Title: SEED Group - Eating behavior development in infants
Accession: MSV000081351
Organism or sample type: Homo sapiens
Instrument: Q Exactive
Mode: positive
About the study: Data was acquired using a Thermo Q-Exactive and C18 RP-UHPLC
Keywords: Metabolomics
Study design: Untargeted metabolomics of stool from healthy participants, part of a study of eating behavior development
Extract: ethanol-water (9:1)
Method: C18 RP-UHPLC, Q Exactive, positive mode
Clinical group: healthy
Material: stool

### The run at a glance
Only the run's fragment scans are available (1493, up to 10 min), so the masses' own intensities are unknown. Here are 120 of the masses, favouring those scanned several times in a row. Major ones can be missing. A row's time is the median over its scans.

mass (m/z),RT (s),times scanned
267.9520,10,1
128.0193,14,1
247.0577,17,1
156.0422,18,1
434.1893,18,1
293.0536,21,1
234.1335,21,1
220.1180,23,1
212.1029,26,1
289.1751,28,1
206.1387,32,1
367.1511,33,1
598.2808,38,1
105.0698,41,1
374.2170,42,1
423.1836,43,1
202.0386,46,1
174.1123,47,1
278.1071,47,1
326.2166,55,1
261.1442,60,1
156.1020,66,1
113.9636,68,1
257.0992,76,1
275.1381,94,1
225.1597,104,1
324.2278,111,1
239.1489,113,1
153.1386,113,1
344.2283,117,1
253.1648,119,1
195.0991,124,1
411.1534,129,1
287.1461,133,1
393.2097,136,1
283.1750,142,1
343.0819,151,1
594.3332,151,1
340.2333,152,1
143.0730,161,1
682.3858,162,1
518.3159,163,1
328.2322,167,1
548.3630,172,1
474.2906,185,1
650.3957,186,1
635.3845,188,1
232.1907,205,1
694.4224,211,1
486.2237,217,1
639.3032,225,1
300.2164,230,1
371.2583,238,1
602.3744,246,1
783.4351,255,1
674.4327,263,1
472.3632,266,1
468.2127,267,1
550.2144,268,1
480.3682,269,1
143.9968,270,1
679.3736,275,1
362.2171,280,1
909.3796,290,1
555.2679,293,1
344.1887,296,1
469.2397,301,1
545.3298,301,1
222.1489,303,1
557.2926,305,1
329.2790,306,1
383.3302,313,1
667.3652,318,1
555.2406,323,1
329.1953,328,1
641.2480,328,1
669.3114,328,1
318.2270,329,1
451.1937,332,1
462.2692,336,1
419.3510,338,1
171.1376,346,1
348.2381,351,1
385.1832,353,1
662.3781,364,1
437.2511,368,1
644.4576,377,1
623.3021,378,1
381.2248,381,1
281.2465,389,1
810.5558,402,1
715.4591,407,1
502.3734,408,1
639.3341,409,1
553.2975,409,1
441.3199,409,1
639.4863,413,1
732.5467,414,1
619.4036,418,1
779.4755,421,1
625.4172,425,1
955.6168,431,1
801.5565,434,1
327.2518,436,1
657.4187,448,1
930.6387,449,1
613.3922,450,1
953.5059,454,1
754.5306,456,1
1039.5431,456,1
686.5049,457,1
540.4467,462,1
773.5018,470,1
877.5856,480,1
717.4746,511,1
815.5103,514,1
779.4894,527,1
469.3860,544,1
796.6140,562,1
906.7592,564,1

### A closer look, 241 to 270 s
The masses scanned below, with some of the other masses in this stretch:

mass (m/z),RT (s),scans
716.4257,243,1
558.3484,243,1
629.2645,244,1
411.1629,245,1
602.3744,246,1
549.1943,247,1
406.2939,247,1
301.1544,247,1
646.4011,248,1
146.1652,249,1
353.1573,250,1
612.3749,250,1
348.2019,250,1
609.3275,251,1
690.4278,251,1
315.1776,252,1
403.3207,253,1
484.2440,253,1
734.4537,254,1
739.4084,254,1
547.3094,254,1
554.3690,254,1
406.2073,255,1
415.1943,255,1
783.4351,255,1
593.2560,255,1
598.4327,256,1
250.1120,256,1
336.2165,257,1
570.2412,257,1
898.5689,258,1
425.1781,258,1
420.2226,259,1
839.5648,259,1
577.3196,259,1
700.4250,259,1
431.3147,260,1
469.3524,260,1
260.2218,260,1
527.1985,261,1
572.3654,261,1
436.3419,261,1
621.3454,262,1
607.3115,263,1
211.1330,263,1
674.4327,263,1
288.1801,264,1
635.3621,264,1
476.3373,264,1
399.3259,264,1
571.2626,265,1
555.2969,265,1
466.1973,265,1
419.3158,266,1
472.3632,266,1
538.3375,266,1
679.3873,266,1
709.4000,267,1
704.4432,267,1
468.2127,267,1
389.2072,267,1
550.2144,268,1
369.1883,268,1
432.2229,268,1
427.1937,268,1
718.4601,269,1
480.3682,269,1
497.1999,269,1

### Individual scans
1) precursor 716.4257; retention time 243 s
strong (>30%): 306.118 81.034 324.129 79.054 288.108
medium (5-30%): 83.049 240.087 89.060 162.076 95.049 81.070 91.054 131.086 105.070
Fragments with one fitting formula: 162.076 C6H12NO4+, 131.086 C10H11+, 105.070 C8H9+, 95.049 C6H7O+, 91.054 C7H7+, 89.060 C4H9O2+, 83.049 C5H7O+, 81.070 C6H9+, 81.034 C5H5O+, 79.054 C6H7+.

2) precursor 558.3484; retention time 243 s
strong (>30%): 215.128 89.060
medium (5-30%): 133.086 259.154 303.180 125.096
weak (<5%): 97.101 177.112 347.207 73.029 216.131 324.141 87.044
Ion C25H52NO12+, likely [M+NH4]+ of C25H48O12; structure open. Estimated probability 0.99.
Peaks:
- 73.029: C3H5O2+
- 89.060: C4H9O2+
- 97.101: C7H13+
- 125.096: C8H13O+
- 177.112: C8H17O4+
- 215.128: C11H19O4+
- 259.154: C13H23O5+
- 303.180: C15H27O6+
Structure candidates for C25H48O12 [M+NH4]+, most likely first:
- O=C(O)CCCCCCCC(=O)OCCOCCOCCOCCOCCOCCOCCOCCO (in silico) (0.13)
- O=C(CCCCCCCC(=O)OCCOCCOCCOCCO)OCCOCCOCCOCCO (in silico) (0.09)
- none of these (0.78)

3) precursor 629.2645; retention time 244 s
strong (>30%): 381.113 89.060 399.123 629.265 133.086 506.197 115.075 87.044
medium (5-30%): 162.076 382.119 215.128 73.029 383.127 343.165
Fragments with one fitting formula: 115.075 C6H11O2+, 89.060 C4H9O2+, 87.044 C4H7O2+, 73.029 C3H5O2+.

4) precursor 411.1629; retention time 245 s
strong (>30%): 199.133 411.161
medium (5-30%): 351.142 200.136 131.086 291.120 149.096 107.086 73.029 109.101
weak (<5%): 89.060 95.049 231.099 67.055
Ion C18H28NaO9+, likely [M+Na]+ of C18H28O9; structure open. Estimated probability 0.96.
Peaks:
- 73.029: C3H5O2+
- 89.060: C4H9O2+
- 95.049: C6H7O+
- 107.086: C8H11+
- 109.101: C8H13+
- 131.086: C10H11+
- 149.096: C10H13O+
- 199.133: C11H19O3+
- 291.120: C14H20NaO5+
- 351.142: C16H24NaO7+ loss of C2H4O2
- 411.161: precursor
Structure candidates for C18H28O9 [M+Na]+, most likely first:
- CC(=O)OCC(OC(C)=O)C1(C)CCC(C(C)(COC(C)=O)OC(C)=O)O1 (0.09)
- CC(=O)OCC(C)C(OC(C)=O)C1OC(OC(C)=O)CC(OC(C)=O)C1C (0.03)
- none of these (0.88)

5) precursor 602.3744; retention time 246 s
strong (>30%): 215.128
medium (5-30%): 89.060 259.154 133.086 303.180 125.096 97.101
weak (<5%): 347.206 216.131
Ion C27H56NO13+, likely [M+NH4]+ of C27H52O13; structure open. Estimated probability 0.98.
Peaks:
- 89.060: C4H9O2+
- 97.101: C7H13+
- 125.096: C8H13O+
- 215.128: C11H19O4+
- 259.154: C13H23O5+
- 303.180: C15H27O6+
Structure candidates for C27H52O13 [M+NH4]+, most likely first:
- O=C(O)CCCCCCCC(=O)OCCOCCOCCOCCOCCOCCOCCOCCOCCO (in silico) (0.15)
- O=C(CCCCCCCC(=O)OCCOCCOCCOCCOCCO)OCCOCCOCCOCCO (in silico) (0.07)
- none of these (0.78)

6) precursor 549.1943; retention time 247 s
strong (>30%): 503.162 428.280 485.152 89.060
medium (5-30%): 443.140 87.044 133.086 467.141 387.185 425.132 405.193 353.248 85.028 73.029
Fragments with one fitting formula: 89.060 C4H9O2+, 87.044 C4H7O2+, 85.028 C4H5O2+, 73.029 C3H5O2+.

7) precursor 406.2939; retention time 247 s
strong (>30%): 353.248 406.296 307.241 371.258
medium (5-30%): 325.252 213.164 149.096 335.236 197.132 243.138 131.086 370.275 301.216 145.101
Tentatively CC(CCC(N)=O)C1CCC2C3C(O)CC4CC(O)CCC4(C)C3CC(=O)C12C or a related isomer (C24H39NO4, [M+H]+). Estimated probability 0.51. Likely class: Steroids and steroid derivatives.
Peaks:
- 131.086: C10H11+
- 145.101: C11H13+
- 149.096: C10H13O+
- 197.132: C15H17+
- 213.164: C16H21+
- 301.216: C20H29O2+
- 307.241: C23H31+
- 325.252: C23H33O+
- 335.236: C24H31O+
- 353.248: C24H33O2+ loss of 2 H2O + NH3
- 370.275: C24H36NO2+ loss of 2 H2O
- 371.258: C24H35O3+ loss of H2O + NH3
- 406.296: precursor
Structure candidates, most likely first:
- CC(CCC(N)=O)C1CCC2C3C(O)CC4CC(O)CCC4(C)C3CC(=O)C12C as [M+H]+ (0.41)
- 3,12-Diketocholanic acid, CC(CCC(=O)O)C1CCC2C3CCC4CC(=O)CCC4(C)C3CC(=O)C12C as [M+NH4]+ (0.12)
- CC(CCC(=O)O)C1CCC2C3C(O)CC4CC(N)CCC4(C)C3CC(=O)C12C as [M+H]+ (0.04)
- none of these (0.43)

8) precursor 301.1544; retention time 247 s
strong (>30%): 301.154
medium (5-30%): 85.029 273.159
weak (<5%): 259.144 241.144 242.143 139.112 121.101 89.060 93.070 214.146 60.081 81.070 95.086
Tentative composition C17H21N2O3+. A better scan would help confirm this. Estimated probability 0.83.
Peaks:
- 60.081: C3H10N+
- 81.070: C6H9+
- 85.029: C4H5O2+
- 93.070: C7H9+
- 95.086: C7H11+
- 121.101: C9H13+
- 139.112: C9H15O+
- 214.146: C14H18N2+•
- 259.144: C15H19N2O2+ loss of C2H2O
- 273.159: C16H21N2O2+ loss of CO
- 301.154: precursor

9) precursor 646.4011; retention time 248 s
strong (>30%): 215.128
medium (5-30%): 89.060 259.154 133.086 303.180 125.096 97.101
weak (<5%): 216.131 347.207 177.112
Ion C29H60NO14+, likely [M+NH4]+ of C29H56O14; structure open. Estimated probability 0.99.
Peaks:
- 89.060: C4H9O2+
- 97.101: C7H13+
- 125.096: C8H13O+
- 215.128: C11H19O4+
- 259.154: C13H23O5+
- 303.180: C15H27O6+
Structure candidates for C29H56O14 [M+NH4]+, most likely first:
- O=C(O)CCCCCCCC(=O)OCCOCCOCCOCCOCCOCCOCCOCCOCCOCCO (in silico) (0.16)
- none of these (0.84)

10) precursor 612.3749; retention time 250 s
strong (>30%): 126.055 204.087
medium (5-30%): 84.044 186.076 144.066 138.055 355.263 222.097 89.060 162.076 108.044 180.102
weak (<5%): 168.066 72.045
Ion C32H54NO10+, likely [M+H]+ of C32H53NO10; structure open. Estimated probability 0.95. Likely class: Steroids and steroid derivatives.
Peaks:
- 72.045: C3H6NO+
- 84.044: C4H6NO+
- 89.060: C4H9O2+
- 108.044: C6H6NO+
- 126.055: C6H8NO2+
- 138.055: C7H8NO2+
- 144.066: C6H10NO3+
- 162.076: C6H12NO4+
- 168.066: C8H10NO3+
- 180.102: C10H14NO2+
- 186.076: C8H12NO4+
- 204.087: C8H14NO5+
- 222.097: C8H16NO6+
- 355.263: C24H35O2+
Structure candidates for C32H53NO10 [M+H]+, most likely first:
- CC(=O)NC1C(OC2CCC3(C)C(C2)C(O)C(O)C2C4CCC(C(C)CCC(=O)O)C4(C)CCC23)OC(CO)C(O)C1O (0.17)
- CC(=O)NC1C(OC2CCC3(C)C(C2)CC(O)C2C3CC(O)C3(C)C(C(C)CCC(=O)O)CCC23)OC(CO)C(O)C1O (0.11)
- CC(=O)NC1C(OC2C(O)C3C4CCC(C(C)CCC(=O)O)C4(C)CCC3C3(C)CCC(O)CC23)OC(CO)C(O)C1O (in silico) (0.06)
- none of these (0.66)

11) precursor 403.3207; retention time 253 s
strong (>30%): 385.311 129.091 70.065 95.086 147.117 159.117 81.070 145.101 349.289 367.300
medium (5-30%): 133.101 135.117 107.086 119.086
Neutral losses: H2O to 385.311, 2 H2O to 367.300, 3 H2O to 349.289. Fragments with one fitting formula: 159.117 C12H15+, 147.117 C11H15+, 145.101 C11H13+, 135.117 C10H15+, 129.091 C7H13O2+, 119.086 C9H11+, 107.086 C8H11+, 95.086 C7H11+, 81.070 C6H9+, 70.065 C4H8N+.

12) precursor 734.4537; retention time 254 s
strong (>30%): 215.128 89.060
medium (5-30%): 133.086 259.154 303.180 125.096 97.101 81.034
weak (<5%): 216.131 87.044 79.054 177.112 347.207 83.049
Tentative composition C33H68NO16+. This ion alone may not settle the call. Estimated probability 0.60.
Peaks:
- 79.054: C6H7+
- 81.034: C5H5O+
- 87.044: C4H7O2+
- 89.060: C4H9O2+
- 97.101: C7H13+
- 125.096: C8H13O+
- 177.112: C8H17O4+
- 215.128: C11H19O4+
- 259.154: C13H23O5+
- 303.180: C15H27O6+

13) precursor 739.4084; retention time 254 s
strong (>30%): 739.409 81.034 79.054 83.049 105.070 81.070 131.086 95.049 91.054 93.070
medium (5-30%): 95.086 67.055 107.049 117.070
Ion C33H64NaO16+, likely [M+Na]+ of C33H64O16; structure open. This ion alone may not settle the call. Estimated probability 0.79.
Peaks:
- 67.055: C5H7+
- 79.054: C6H7+
- 81.034: C5H5O+
- 81.070: C6H9+
- 83.049: C5H7O+
- 91.054: C7H7+
- 93.070: C7H9+
- 95.049: C6H7O+
- 95.086: C7H11+
- 105.070: C8H9+
- 107.049: C7H7O+
- 117.070: C9H9+
- 131.086: C10H11+
- 739.409: precursor

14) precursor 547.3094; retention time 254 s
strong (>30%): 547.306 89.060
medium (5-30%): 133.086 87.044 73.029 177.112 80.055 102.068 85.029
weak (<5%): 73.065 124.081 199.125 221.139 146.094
Fragments with one fitting formula: 89.060 C4H9O2+, 87.044 C4H7O2+, 85.029 C4H5O2+, 73.065 C4H9O+, 73.029 C3H5O2+.

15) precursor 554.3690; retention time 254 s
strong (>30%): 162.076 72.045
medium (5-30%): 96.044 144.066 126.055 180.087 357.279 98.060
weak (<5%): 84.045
Ion C30H52NO8+, likely [M+H]+ of C30H51NO8; structure open. Estimated probability 0.90. Likely class: Steroids and steroid derivatives.
Peaks:
- 72.045: C3H6NO+
- 84.045: C4H6NO+
- 96.044: C5H6NO+
- 98.060: C5H8NO+
- 126.055: C6H8NO2+
- 144.066: C6H10NO3+
- 162.076: C6H12NO4+
- 180.087: C6H14NO5+
- 357.279: C24H37O2+

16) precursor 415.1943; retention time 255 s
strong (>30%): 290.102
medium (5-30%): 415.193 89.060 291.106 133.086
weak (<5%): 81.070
Fragments with one fitting formula: 89.060 C4H9O2+.

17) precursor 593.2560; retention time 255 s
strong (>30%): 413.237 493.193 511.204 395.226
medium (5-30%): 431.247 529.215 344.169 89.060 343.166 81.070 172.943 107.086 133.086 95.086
Fragments with one fitting formula: 107.086 C8H11+, 95.086 C7H11+, 89.060 C4H9O2+, 81.070 C6H9+.

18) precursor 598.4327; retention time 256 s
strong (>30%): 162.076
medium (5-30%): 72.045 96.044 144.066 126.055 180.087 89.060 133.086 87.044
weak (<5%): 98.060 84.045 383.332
Candidate ion formulas, none certain: C33H60NO8+, score 0.28. Fragments with one fitting formula: 162.076 C6H12NO4+, 144.066 C6H10NO3+, 126.055 C6H8NO2+, 96.044 C5H6NO+, 89.060 C4H9O2+, 87.044 C4H7O2+, 72.045 C3H6NO+.

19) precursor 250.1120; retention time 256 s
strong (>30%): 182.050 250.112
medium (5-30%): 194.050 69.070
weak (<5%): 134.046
[M+H]+ of C11H15N5S; best candidate, uncertain: N-(3-methylbut-2-enyl)-2-methylsulfanyl-7H-purin-6-amine, CSc1nc(NCC=C(C)C)c2[nH]cnc2n1. Estimated probability 0.62.
Peaks:
- 69.070: C5H9+
- 182.050: C6H8N5S+ loss of C5H8
- 194.050: C7H8N5S+ loss of C4H8
- 250.112: precursor
Structure candidates for C11H15N5S [M+H]+, most likely first:
- N-(3-methylbut-2-enyl)-2-methylsulfanyl-7H-purin-6-amine, CSc1nc(NCC=C(C)C)c2[nH]cnc2n1 (0.62)
- none of these (0.38)

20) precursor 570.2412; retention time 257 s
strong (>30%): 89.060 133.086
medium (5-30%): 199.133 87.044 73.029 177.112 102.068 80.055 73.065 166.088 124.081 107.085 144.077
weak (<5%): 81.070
Fragments with one fitting formula: 107.085 C8H11+, 89.060 C4H9O2+, 87.044 C4H7O2+, 73.065 C4H9O+, 73.029 C3H5O2+.

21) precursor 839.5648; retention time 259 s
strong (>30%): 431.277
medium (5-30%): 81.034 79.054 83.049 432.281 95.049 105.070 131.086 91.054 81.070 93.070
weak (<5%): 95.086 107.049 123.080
Ion formula C48H80NaO10+; adduct and structure open. Estimated probability 0.98.
Peaks:
- 79.054: C6H7+
- 81.034: C5H5O+
- 81.070: C6H9+
- 83.049: C5H7O+
- 91.054: C7H7+
- 93.070: C7H9+
- 95.049: C6H7O+
- 95.086: C7H11+
- 105.070: C8H9+
- 107.049: C7H7O+
- 123.080: C8H11O+
- 131.086: C10H11+
- 431.277: C24H40NaO5+

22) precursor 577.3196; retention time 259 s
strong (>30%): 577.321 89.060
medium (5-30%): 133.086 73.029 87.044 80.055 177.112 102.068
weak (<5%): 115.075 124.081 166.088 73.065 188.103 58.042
[M+Na]+ of C26H50O12; best candidate, uncertain: O=C(CCCCCCCCC(=O)OCCOCCOCCOCCO)OCCOCCOCCOCCO. This ion alone may not settle the call. Estimated probability 0.60.
Peaks:
- 73.029: C3H5O2+
- 73.065: C4H9O+
- 87.044: C4H7O2+
- 89.060: C4H9O2+
- 115.075: C6H11O2+
- 177.112: C8H17O4+
- 577.321: precursor

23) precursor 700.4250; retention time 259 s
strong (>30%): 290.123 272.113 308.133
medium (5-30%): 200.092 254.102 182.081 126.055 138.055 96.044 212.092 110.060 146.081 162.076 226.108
Candidate ion formulas, none certain: C36H62NO12+, score 0.79. Assuming C36H62NO12+: assigned product ions: 308.133 C12H22NO8+, 290.123 C12H20NO7+, 272.113 C12H18NO6+, 254.102 C12H16NO5+, 226.108 C11H16NO4+, 212.092 C10H14NO4+, 200.092 C9H14NO4+, 182.081 C9H12NO3+, 162.076 C6H12NO4+, 146.081 C6H12NO3+, 138.055 C7H8NO2+, 126.055 C6H8NO2+, 110.060 C6H8NO+, 96.044 C5H6NO+.

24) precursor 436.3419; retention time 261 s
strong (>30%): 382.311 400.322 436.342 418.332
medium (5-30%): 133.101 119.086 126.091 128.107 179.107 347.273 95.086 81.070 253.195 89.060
Ion C26H46NO4+, likely [M+H]+ of C26H45NO4; structure open. Estimated probability 0.95. Likely class: Steroids and steroid derivatives.
Peaks:
- 81.070: C6H9+
- 95.086: C7H11+
- 119.086: C9H11+
- 126.091: C7H12NO+
- 128.107: C7H14NO+
- 179.107: C11H15O2+
- 347.273: C26H35+
- 382.311: C26H40NO+ loss of 3 H2O
- 400.322: C26H42NO2+ loss of 2 H2O
- 418.332: C26H44NO3+ loss of H2O
- 436.342: precursor

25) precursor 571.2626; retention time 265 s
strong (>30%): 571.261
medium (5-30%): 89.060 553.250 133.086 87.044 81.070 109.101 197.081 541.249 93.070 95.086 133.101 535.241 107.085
Best formula C28H40N2O9 as [M+Na]+; not identified further.
Peaks:
- 81.070: C6H9+
- 87.044: C4H7O2+
- 89.060: C4H9O2+
- 93.070: C7H9+
- 95.086: C7H11+
- 107.085: C8H11+
- 109.101: C8H13+
- 197.081: C10H13O4+
- 553.250: C28H38N2NaO8+ loss of H2O
- 571.261: precursor

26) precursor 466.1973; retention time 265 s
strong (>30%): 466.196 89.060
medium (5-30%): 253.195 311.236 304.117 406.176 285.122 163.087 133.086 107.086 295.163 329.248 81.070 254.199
Tentative composition C25H28N3O6+. A better scan would help confirm this. Estimated probability 0.70.
Peaks:
- 81.070: C6H9+
- 107.086: C8H11+
- 163.087: C9H11N2O+
- 253.195: C19H25+
- 285.122: C16H17N2O3+
- 304.117: C16H18NO5+
- 406.176: C23H24N3O4+ loss of C2H4O2
- 466.196: precursor

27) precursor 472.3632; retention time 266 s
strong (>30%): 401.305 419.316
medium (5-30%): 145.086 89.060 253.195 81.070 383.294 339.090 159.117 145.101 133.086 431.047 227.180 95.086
Ion C26H50NO6+, likely [M+NH4]+ of C26H46O6; structure open. Estimated probability 0.86. Likely class: Steroids and steroid derivatives.
Peaks:
- 81.070: C6H9+
- 95.086: C7H11+
- 145.086: C7H13O3+
- 145.101: C11H13+
- 159.117: C12H15+
- 227.180: C17H23+
- 253.195: C19H25+
- 383.294: C26H39O2+
- 401.305: C26H41O3+
- 419.316: C26H43O4+ loss of 2 H2O + NH3
Structure candidates for C26H46O6 [M+NH4]+, most likely first:
- 27-Norcholestanehexol, CC(CCC(O)C(O)CO)C1CCC2C3C(O)CC4CC(O)CCC4(C)C3CC(O)C12C (0.44)
- none of these (0.56)

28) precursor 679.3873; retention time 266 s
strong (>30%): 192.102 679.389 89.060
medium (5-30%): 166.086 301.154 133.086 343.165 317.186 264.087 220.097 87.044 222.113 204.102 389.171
Tentative composition C31H60NaO14+. This ion alone may not settle the call. Much of the strong signal is not assigned to this ion.

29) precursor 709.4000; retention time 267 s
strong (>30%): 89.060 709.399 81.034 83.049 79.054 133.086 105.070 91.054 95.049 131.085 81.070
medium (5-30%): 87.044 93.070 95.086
Ion C32H62NaO15+, likely [M+Na]+ of C32H62O15; structure open. Estimated probability 0.76.
Peaks:
- 79.054: C6H7+
- 81.034: C5H5O+
- 81.070: C6H9+
- 83.049: C5H7O+
- 87.044: C4H7O2+
- 89.060: C4H9O2+
- 91.054: C7H7+
- 93.070: C7H9+
- 95.049: C6H7O+
- 95.086: C7H11+
- 105.070: C8H9+
- 131.085: C10H11+
- 709.399: precursor
Structure candidates for C32H62O15 [M+Na]+, most likely first:
- CCCCCCCC(=O)OCCOCCOCCOCCOCCOCCOCCOCCOCCOCCOCCOCC(=O)O (0.21)
- CCCCC(CC)C(=O)OCCOCCOCCOCCOCCOCCOCCOCCOCCOCCOCCOCC(=O)O (0.15)
- none of these (0.64)

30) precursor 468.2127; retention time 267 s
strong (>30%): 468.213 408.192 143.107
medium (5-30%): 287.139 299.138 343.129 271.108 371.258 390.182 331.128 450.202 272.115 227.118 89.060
Ion C25H30N3O6+, likely [M+H]+ of C25H29N3O6; structure open. Estimated probability 0.96. Likely class: Tetrapyrroles and derivatives.
Peaks:
- 143.107: C8H15O2+
- 227.118: C14H15N2O+
- 271.108: C15H15N2O3+
- 272.115: C15H16N2O3+•
- 287.139: C16H19N2O3+
- 299.138: C17H19N2O3+
- 331.128: C17H19N2O5+
- 343.129: C18H19N2O5+
- 390.182: C23H24N3O3+ loss of C2H6O3
- 408.192: C23H26N3O4+ loss of C2H4O2
- 450.202: C25H28N3O5+ loss of H2O
- 468.213: precursor
Structure candidates for C25H29N3O6 [M+H]+, most likely first:
- CCC1=C(C)C(=Cc2[nH]c(C=C3NC(=O)C(C)=C3CCC(=O)O)c(CCC(=O)O)c2C)NC1=O (in silico) (0.10)
- CCC1=C(C)C(=O)NC1=Cc1[nH]c(C=C2NC(=O)C(C)=C2CCC(=O)O)c(CCC(=O)O)c1C (in silico) (0.03)
- none of these (0.87)

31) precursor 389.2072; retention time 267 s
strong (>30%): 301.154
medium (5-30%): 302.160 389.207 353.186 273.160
Tentative composition C21H29N2O5+. Estimated probability 0.54.
Peaks:
- 273.160: C16H21N2O2+
- 301.154: C17H21N2O3+ loss of C4H8O2
- 353.186: C21H25N2O3+ loss of 2 H2O
- 389.207: precursor

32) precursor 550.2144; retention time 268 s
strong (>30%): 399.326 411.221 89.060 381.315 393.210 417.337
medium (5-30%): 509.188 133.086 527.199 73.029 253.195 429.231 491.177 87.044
Fragments with one fitting formula: 89.060 C4H9O2+, 87.044 C4H7O2+, 73.029 C3H5O2+.

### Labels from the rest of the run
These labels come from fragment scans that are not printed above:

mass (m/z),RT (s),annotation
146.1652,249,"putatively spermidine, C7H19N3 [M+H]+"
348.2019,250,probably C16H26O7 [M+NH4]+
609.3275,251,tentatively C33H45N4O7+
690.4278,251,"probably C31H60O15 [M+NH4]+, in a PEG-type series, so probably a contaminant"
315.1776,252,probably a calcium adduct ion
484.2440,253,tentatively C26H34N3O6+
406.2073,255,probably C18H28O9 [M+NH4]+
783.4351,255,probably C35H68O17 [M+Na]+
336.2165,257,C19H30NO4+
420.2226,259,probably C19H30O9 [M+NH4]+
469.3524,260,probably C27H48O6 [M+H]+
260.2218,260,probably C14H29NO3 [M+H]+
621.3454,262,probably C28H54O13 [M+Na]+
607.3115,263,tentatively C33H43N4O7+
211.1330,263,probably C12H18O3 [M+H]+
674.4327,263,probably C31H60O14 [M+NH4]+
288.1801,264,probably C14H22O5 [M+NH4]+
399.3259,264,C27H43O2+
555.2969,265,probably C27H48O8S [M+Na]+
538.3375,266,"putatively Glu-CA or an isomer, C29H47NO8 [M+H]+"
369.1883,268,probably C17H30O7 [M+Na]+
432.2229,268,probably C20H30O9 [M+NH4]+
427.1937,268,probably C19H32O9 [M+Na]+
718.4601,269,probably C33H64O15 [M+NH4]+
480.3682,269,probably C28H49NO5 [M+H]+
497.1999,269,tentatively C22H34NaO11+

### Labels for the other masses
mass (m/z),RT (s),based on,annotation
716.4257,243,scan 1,unknown
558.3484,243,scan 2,"probably C25H48O12 [M+NH4]+, in a PEG-type series, so probably a contaminant"
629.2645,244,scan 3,unknown
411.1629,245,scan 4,probably C18H28O9 [M+Na]+
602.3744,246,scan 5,"probably C27H52O13 [M+NH4]+, in a PEG-type series, so probably a contaminant"
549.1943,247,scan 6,unknown
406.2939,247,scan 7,"tentatively CC(CCC(N)=O)C1CCC2C3C(O)CC4CC(O)CCC4(C)C3CC(=O)C12C or an isomer, C24H39NO4 [M+H]+"
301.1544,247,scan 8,tentatively C17H21N2O3+
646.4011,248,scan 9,"probably C29H56O14 [M+NH4]+, in a PEG-type series, so probably a contaminant"
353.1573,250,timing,probably [M+Na]+ of the molecule that gives 348.2019 (C16H26O7)
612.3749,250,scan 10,probably C32H53NO10 [M+H]+
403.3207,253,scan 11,unknown
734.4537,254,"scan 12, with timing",probably [M+NH4]+ of the molecule that gives 739.4084 (C33H64O16)
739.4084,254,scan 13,probably C33H64O16 [M+Na]+
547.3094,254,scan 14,unknown
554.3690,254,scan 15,probably C30H51NO8 [M+H]+
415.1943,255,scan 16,unknown
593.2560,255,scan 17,unknown
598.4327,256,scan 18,unknown
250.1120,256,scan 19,"tentatively N-(3-methylbut-2-enyl)-2-methylsulfanyl-7H-purin-6-amine, C11H15N5S [M+H]+"
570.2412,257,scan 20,unknown
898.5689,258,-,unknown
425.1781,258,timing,probably [M+Na]+ of the molecule that gives 420.2226 (C19H30O9)
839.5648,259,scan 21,C48H80NaO10+
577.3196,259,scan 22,"tentatively O=C(CCCCCCCCC(=O)OCCOCCOCCOCCO)OCCOCCOCCOCCO, C26H50O12 [M+Na]+, usually a lab contaminant"
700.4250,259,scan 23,unknown
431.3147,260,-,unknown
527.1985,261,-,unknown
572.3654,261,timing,"probably [M+NH4]+ of the molecule that gives 577.3196 (tentatively O=C(CCCCCCCCC(=O)OCCOCCOCCOCCO)OCCOCCOCCOCCO), usually a lab contaminant"
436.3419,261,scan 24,probably C26H45NO4 [M+H]+
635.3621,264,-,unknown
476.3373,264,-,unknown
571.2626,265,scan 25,probably C28H40N2O9 [M+Na]+
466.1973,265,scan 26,tentatively C25H28N3O6+
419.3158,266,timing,probably [M+H-2H2O]+ of the molecule that gives 472.3632 (C26H46O6)
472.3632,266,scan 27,probably C26H46O6 [M+NH4]+
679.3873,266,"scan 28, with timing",probably [M+Na]+ of the molecule that gives 674.4327 (C31H60O14)
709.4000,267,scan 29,probably C32H62O15 [M+Na]+
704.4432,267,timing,probably [M+NH4]+ of the molecule that gives 709.4000 (C32H62O15)
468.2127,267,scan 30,probably C25H29N3O6 [M+H]+
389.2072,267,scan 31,tentatively C21H29N2O5+
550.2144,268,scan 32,unknown

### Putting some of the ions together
- At 250 s, 2 masses probably come from one molecule, C16H26O7: 348.2019 [M+NH4]+ and 353.1573 [M+Na]+.
- At 254 s, 2 masses probably come from one molecule, C33H64O16: 739.4084 [M+Na]+ and 734.4537 [M+NH4]+.
- At 259 s, 2 masses probably come from one molecule, C19H30O9: 420.2226 [M+NH4]+ and 425.1781 [M+Na]+.
- At 259 s, 2 masses probably come from one molecule, tentatively O=C(CCCCCCCCC(=O)OCCOCCOCCOCCO)OCCOCCOCCOCCO (C26H50O12), usually a lab contaminant: 577.3196 [M+Na]+ and 572.3654 [M+NH4]+.
- At 263 s, 2 masses probably come from one molecule, C31H60O14: 674.4327 [M+NH4]+ and 679.3873 [M+Na]+.
- At 266 s, 2 masses probably come from one molecule, C26H46O6: 472.3632 [M+NH4]+ and 419.3158 [M+H-2H2O]+.
- At 267 s, 2 masses probably come from one molecule, C32H62O15: 709.4000 [M+Na]+ and 704.4432 [M+NH4]+.